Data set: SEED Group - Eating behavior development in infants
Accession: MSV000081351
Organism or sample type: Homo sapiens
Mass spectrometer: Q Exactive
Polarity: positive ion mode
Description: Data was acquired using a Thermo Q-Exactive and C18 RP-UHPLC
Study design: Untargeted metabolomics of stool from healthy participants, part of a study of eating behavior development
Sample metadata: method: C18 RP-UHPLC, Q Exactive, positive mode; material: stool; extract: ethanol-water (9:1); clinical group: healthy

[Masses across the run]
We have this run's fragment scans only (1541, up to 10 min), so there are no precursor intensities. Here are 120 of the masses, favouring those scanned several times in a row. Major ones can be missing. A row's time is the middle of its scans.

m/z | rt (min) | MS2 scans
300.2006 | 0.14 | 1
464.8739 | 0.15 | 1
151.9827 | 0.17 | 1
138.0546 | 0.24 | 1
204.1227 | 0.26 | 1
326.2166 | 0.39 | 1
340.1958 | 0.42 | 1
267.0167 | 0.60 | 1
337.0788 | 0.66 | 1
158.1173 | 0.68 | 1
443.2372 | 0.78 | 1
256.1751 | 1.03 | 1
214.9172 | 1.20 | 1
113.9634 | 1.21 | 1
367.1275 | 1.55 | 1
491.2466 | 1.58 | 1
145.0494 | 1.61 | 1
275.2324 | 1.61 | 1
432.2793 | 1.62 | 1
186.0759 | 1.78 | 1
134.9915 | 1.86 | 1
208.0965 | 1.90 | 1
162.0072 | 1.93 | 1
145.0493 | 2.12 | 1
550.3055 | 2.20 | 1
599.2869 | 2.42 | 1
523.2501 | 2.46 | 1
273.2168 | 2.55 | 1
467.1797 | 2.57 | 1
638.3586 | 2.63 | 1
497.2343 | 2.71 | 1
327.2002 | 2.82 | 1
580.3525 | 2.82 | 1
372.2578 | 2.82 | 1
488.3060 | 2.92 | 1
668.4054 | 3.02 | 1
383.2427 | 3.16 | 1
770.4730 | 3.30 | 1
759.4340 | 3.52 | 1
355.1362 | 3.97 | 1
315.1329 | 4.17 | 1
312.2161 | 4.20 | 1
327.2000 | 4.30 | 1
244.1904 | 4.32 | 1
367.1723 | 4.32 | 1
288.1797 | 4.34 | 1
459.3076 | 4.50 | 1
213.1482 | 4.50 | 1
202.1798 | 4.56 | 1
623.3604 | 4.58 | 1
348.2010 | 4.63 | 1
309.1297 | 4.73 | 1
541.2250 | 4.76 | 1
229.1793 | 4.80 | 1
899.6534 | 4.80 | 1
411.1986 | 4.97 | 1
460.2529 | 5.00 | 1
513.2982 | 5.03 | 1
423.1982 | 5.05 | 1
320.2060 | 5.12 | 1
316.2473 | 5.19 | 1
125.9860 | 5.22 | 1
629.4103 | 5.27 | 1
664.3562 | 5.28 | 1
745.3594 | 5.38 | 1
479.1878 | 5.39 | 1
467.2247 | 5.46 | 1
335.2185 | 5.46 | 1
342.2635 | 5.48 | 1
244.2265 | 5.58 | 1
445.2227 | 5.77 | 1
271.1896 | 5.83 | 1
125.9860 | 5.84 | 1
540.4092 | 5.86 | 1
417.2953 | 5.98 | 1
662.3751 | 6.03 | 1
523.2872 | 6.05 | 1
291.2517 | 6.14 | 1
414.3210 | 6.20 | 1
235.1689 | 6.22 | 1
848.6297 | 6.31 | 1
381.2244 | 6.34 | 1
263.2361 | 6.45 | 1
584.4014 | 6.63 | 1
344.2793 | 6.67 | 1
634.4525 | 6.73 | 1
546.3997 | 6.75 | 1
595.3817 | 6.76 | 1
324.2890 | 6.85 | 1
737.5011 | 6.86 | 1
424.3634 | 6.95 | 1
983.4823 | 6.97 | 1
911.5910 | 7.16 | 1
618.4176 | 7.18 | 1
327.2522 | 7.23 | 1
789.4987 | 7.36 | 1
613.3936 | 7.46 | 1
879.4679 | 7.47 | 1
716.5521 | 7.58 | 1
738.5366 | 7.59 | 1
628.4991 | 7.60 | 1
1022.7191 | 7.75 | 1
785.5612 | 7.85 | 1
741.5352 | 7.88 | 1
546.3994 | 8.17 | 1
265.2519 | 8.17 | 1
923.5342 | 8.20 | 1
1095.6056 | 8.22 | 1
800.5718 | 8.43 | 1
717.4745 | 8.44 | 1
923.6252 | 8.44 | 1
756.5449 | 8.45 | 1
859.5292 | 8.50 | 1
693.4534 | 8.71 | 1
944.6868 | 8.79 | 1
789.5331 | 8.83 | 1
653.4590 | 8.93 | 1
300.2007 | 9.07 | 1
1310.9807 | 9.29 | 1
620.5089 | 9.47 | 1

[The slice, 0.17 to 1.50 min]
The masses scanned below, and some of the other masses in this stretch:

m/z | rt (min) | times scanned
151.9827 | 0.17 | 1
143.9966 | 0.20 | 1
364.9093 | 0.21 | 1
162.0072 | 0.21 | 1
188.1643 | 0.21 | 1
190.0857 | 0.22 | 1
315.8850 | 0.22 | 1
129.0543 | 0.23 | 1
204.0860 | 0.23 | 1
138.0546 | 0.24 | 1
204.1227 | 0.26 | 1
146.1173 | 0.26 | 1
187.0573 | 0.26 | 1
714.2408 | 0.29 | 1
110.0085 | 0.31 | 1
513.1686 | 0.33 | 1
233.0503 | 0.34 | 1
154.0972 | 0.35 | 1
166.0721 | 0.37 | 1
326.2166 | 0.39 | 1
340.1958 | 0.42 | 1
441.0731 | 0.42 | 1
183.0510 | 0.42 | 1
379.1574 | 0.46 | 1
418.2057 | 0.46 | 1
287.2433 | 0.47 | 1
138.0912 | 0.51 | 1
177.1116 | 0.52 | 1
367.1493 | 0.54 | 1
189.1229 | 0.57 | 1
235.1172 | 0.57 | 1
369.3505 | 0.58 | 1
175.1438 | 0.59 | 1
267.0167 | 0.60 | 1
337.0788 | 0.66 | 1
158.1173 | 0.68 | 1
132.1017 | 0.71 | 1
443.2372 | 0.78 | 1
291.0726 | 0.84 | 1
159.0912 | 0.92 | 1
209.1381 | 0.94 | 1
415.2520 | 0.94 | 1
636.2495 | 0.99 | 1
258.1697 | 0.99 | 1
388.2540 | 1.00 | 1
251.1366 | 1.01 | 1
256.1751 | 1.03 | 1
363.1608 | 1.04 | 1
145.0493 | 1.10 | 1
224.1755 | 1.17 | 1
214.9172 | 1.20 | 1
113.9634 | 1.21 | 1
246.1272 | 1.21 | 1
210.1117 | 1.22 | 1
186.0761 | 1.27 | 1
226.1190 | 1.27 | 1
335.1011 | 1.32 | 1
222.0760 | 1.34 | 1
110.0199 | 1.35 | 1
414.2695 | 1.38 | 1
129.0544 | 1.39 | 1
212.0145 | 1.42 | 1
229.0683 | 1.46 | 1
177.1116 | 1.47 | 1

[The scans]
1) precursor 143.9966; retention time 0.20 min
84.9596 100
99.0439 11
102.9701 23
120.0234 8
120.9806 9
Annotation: Reads as inorganic or metal-containing ion. This scan alone may not settle the call.

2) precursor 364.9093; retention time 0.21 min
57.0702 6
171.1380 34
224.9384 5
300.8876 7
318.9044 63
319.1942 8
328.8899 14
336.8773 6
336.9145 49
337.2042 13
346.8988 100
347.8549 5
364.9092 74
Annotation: Reads as inorganic or metal-containing ion.

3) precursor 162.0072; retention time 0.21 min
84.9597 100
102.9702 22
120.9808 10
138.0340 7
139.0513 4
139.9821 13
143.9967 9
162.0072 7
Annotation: Reads as metal adduct ion.

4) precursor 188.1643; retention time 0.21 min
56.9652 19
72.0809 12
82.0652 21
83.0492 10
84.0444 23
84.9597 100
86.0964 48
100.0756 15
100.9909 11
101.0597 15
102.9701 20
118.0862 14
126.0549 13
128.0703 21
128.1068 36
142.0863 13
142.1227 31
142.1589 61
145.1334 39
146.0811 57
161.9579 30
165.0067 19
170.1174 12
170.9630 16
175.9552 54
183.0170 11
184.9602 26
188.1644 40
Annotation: Ion C10H22NO2+, likely [M+H]+ of C10H21NO2; structure open. Some main peaks are unassigned, so the spectrum may be mixed.

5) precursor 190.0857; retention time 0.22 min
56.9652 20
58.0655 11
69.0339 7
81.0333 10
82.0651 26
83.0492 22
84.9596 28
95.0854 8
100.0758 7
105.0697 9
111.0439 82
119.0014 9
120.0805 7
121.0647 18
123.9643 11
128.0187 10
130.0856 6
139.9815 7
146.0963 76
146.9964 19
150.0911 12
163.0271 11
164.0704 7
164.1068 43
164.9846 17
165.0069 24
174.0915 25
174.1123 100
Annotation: Best ion formula, uncertain: C11H12NO2+. Some main peaks are unassigned, so the spectrum may be mixed.

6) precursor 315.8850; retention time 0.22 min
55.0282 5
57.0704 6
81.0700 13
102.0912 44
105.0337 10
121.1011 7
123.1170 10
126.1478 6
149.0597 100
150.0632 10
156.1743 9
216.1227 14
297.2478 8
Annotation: Reads as inorganic or metal-containing ion. This scan alone may not settle the call.

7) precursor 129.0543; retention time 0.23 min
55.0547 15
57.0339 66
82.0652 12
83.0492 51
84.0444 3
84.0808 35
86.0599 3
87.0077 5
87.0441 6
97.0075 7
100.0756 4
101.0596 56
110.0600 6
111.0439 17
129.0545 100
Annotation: Mass differences fit H2O to 111.0439, CO to 101.0596, CH2O2 to 83.0492, C2H2O3 to 55.0547. Small ions: 111.0439 C6H7O2+, 101.0596 C5H9O2+, 87.0441 C4H7O2+, 87.0077 C3H3O3+, 84.0444 C4H6NO+, 83.0492 C5H7O+, 57.0339 C3H5O+, 55.0547 C4H7+. No formula scored well. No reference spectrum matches.

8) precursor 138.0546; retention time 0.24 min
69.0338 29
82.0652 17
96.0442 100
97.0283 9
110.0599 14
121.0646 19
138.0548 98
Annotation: Composition C7H8NO2+; not identified further. May be an in-source fragment.
Peaks:
- 69.0338: C4H5O+ (C3H3NO lost)
- 82.0652: C5H8N+ (C2O2 lost)
- 96.0442: C5H6NO+ (C2H2O lost)
- 97.0283: C5H5O2+ (C2H3N lost)
- 110.0599: C6H8NO+ (CO lost)
- 138.0548: precursor

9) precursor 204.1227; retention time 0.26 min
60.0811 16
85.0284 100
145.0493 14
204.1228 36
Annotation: Level 2: Acetylcarnitine | C9H18NO4 | [M]+ | CC(=O)OC(CC(=O)O)C[N+](C)(C)C Lipid shorthand: CAR 2:0. (Fatty Acyls).
Peaks:
- 60.0811: C3H10N+ protonated trimethylamine
- 85.0284: C4H5O2+ acylcarnitine marker
- 145.0493: C6H9O4+ (C3H9N lost)
- 204.1228: precursor

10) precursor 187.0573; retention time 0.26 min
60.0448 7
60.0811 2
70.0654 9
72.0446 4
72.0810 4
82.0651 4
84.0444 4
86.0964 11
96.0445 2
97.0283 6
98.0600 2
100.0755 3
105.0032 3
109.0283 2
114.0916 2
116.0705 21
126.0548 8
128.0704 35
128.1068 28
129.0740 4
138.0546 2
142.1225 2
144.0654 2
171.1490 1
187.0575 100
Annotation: Small ions: 84.0444 C4H6NO+, 82.0651 C5H8N+. No formula scored well. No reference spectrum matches.

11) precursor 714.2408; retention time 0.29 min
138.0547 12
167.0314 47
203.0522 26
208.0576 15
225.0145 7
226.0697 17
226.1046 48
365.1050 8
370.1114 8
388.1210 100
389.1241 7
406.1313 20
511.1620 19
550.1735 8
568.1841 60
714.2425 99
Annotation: Ion C26H45NNaO20+, likely [M+Na]+ of C26H45NO20; structure open. Class: Organooxygen compounds.
Peaks:
- 138.0547: C7H8NO2+
- 167.0314: C6H8NaO4+
- 203.0522: C6H12NaO6+
- 208.0576: C8H11NNaO4+
- 226.0697: C10H12NO5+
- 226.1046: C9H17NNaO4+
- 365.1050: C12H22NaO11+
- 388.1210: C14H23NNaO10+
- 406.1313: C14H25NNaO11+
- 511.1620: C18H32NaO15+
- 550.1735: C20H33NNaO15+
- 568.1841: C20H35NNaO16+
- 714.2425: precursor
Structure candidates for C26H45NO20 [M+Na]+, most likely first:
- 0.06 beta-Galp-(1->4)-[alpha-Fucp-(1->3)]-GlcpNAc-(1->3)-Galp, CC(=O)NC1C(OC2C(O)C(O)OC(CO)C2O)OC(CO)C(OC2OC(CO)C(O)C(O)C2O)C1OC1OC(C)C(O)C(O)C1O
- 0.04 alpha-Fucp-(1->2)-Galp-(1->3)-GlcpNAc-(1->3)-Galp, CC(=O)NC1C(OC2C(O)C(O)OC(CO)C2O)OC(CO)C(O)C1OC1OC(CO)C(O)C(O)C1OC1OC(C)C(O)C(O)C1O
- 0.90 other

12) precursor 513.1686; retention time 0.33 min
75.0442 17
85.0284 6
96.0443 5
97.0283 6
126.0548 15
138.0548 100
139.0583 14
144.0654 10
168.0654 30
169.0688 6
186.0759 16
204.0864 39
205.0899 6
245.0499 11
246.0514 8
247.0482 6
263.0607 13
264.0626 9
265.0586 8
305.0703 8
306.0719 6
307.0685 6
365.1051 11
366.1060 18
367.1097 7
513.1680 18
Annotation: Small ions: 168.0654 C8H10NO3+, 144.0654 C6H10NO3+, 138.0548 C7H8NO2+, 126.0548 C6H8NO2+, 97.0283 C5H5O2+, 85.0284 C4H5O2+, 75.0442 C3H7O2+. Formula candidates: C26H29N2O7S+, score 0.19. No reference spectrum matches.

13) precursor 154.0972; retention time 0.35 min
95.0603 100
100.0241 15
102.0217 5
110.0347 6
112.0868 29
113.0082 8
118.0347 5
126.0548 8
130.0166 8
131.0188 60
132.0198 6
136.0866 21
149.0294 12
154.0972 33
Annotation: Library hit: N-Acetylhistamine; C7H11N3O; [M+H]+; CC(=O)NCCc1c[nH]cn1. Belongs to Organic acids and derivatives / Carboxylic acids and derivatives.
Peaks:
- 95.0603: C5H7N2+ (C2H5NO lost)
- 112.0868: C5H10N3+ (C2H2O lost)
- 136.0866: C7H10N3+ (H2O lost)
- 154.0972: precursor

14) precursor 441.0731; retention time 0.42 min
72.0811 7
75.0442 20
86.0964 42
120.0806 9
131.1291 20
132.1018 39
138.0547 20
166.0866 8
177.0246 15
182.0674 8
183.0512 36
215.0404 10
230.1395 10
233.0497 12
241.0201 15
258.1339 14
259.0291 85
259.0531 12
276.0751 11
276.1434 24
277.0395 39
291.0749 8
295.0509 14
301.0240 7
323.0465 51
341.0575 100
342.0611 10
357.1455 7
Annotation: Small ions: 166.0866 C9H12NO2+, 132.1018 C6H14NO2+, 131.1291 C5H15N4+, 120.0806 C8H10N+, 86.0964 C5H12N+, 75.0442 C3H7O2+, 72.0811 C4H10N+. No formula scored well. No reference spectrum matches.

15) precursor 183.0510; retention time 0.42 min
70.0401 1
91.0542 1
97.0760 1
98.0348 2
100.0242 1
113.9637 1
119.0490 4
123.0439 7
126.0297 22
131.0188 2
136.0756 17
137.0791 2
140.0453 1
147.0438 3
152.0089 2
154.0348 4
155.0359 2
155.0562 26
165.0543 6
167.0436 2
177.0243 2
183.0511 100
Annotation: Ion C6H7N4O3+, likely [M+H]+ of C6H6N4O3; structure open.
Peaks:
- 98.0348: C3H4N3O+ (C3H3NO2 lost)
- 126.0297: C4H4N3O2+ (C2H3NO lost)
- 140.0453: C5H6N3O2+ (HNCO lost)
- 155.0562: C5H7N4O2+ (CO lost)
- 183.0511: precursor
Structure candidates for C6H6N4O3 [M+H]+, most likely first:
- 0.26 1-methyluric acid, Cn1c(=O)[nH]c2[nH]c(=O)[nH]c2c1=O
- 0.04 CN1C(=O)NC(=N)C(=NC=O)C1=O
- 0.70 other

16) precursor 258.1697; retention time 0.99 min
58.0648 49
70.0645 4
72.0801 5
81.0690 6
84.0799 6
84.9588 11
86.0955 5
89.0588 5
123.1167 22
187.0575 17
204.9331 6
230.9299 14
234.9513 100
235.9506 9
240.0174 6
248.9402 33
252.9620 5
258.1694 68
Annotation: Best ion formula, uncertain: C13H24NO4+. Some main peaks are unassigned, so the spectrum may be mixed.

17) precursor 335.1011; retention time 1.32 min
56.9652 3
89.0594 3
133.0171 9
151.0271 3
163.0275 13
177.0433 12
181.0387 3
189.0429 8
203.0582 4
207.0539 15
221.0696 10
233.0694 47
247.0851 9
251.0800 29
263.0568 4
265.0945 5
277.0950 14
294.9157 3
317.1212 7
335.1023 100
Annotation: Reads as metal adduct ion.

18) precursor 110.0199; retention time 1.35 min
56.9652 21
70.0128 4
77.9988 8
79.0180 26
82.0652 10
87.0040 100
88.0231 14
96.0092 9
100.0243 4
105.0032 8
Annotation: No formula scored well. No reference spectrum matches.

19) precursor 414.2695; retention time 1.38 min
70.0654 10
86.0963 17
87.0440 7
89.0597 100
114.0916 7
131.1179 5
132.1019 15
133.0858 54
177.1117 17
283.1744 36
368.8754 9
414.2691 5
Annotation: Best ion formula, uncertain: C19H36N5O5+. Another ion of the same compound would help confirm this.
Peaks:
- 70.0654: C4H8N+
- 86.0963: C5H12N+
- 87.0440: C4H7O2+
- 114.0916: C6H12NO+
- 131.1179: C6H15N2O+
- 132.1019: C6H14NO2+
- 414.2691: precursor

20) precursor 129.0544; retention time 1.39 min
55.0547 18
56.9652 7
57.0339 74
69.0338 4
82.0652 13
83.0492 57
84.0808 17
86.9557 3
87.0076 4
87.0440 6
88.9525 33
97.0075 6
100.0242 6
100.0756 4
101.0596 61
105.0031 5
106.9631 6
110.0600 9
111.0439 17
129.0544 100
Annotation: Mass differences fit H2O to 111.0439, CO to 101.0596, CH2O2 to 83.0492, C2H2O3 to 55.0547. Small ions: 111.0439 C6H7O2+, 101.0596 C5H9O2+, 87.0440 C4H7O2+, 87.0076 C3H3O3+, 83.0492 C5H7O+, 57.0339 C3H5O+, 55.0547 C4H7+. No formula scored well. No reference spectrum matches.

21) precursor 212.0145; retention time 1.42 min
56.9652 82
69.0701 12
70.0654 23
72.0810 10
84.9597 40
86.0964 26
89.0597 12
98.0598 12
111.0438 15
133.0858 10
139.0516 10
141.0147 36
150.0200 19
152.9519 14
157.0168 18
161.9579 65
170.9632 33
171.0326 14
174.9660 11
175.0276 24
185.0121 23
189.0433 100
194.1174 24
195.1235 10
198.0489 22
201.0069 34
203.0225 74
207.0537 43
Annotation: No formula scored well. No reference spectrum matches.

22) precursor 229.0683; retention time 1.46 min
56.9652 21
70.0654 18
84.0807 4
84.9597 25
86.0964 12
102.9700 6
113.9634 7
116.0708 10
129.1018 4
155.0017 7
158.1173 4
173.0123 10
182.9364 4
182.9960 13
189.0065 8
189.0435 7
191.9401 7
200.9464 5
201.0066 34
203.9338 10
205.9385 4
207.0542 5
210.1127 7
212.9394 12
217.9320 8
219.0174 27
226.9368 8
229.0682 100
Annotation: Small ions: 70.0654 C4H8N+. No formula scored well. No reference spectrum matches.

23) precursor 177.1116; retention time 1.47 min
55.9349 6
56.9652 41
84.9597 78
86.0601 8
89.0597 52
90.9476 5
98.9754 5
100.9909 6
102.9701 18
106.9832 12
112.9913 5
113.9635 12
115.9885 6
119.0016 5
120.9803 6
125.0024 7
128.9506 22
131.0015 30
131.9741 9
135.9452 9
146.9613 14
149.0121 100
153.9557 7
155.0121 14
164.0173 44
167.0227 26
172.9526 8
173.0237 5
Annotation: Composition C8H17O4+; not identified further. This scan alone may not settle the call. Some main peaks are unassigned, so the spectrum may be mixed.

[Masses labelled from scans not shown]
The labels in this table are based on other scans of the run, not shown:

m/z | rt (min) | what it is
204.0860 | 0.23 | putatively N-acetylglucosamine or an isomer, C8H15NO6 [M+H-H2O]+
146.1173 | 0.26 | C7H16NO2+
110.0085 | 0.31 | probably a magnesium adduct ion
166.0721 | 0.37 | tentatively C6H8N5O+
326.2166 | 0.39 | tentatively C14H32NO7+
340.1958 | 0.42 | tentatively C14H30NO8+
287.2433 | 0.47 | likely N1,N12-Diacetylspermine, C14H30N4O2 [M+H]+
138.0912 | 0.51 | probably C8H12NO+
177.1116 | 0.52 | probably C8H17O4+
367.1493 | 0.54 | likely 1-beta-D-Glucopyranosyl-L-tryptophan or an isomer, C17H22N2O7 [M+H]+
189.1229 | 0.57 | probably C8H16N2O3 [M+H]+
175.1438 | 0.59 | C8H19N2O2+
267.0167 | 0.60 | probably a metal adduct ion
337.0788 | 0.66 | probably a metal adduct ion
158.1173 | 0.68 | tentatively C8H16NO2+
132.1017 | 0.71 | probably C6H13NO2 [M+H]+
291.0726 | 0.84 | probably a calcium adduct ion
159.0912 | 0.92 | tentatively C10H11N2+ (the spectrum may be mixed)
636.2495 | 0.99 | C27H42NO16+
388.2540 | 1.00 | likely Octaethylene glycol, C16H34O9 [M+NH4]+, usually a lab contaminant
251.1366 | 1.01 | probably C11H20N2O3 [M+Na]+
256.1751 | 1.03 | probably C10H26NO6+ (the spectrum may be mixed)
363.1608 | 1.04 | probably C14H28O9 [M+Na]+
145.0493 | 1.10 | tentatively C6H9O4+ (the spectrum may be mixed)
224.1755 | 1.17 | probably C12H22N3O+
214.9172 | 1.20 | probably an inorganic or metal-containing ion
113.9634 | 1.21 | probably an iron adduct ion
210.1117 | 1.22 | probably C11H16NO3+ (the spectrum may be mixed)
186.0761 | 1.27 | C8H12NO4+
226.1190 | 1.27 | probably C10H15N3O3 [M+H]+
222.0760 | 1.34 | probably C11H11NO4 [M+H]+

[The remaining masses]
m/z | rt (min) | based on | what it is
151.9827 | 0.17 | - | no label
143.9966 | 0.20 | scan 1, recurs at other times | probably an inorganic or metal-containing ion (perhaps background, or a peak's tail)
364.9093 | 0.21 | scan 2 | probably an inorganic or metal-containing ion
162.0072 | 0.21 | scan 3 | probably a metal adduct ion
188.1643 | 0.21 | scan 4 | probably C10H21NO2 [M+H]+ (the spectrum may be mixed)
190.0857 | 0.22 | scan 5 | tentatively C11H12NO2+ (the spectrum may be mixed)
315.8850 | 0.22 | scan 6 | probably an inorganic or metal-containing ion
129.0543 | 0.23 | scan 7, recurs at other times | no label (perhaps background, or a peak's tail)
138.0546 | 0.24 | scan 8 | C7H8NO2+
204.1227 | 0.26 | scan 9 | putatively Acetylcarnitine, C9H18NO4 [M]+
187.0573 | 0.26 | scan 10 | no label
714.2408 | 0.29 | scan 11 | probably C26H45NO20 [M+Na]+
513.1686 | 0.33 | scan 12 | no label
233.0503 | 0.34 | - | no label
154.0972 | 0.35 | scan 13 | putatively N-Acetylhistamine, C7H11N3O [M+H]+
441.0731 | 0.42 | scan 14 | no label
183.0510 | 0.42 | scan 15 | probably C6H6N4O3 [M+H]+
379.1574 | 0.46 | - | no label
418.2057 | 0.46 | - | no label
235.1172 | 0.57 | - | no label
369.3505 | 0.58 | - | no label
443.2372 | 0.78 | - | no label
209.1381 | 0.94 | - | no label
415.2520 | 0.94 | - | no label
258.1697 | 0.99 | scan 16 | tentatively C13H24NO4+ (the spectrum may be mixed)
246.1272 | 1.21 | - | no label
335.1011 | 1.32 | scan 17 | probably a metal adduct ion
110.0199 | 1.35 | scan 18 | no label
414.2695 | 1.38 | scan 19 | tentatively C19H36N5O5+
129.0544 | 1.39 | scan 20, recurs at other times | no label (perhaps background, or a peak's tail)
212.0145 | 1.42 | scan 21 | no label
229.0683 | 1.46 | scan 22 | no label
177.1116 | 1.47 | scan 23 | probably C8H17O4+ (the spectrum may be mixed)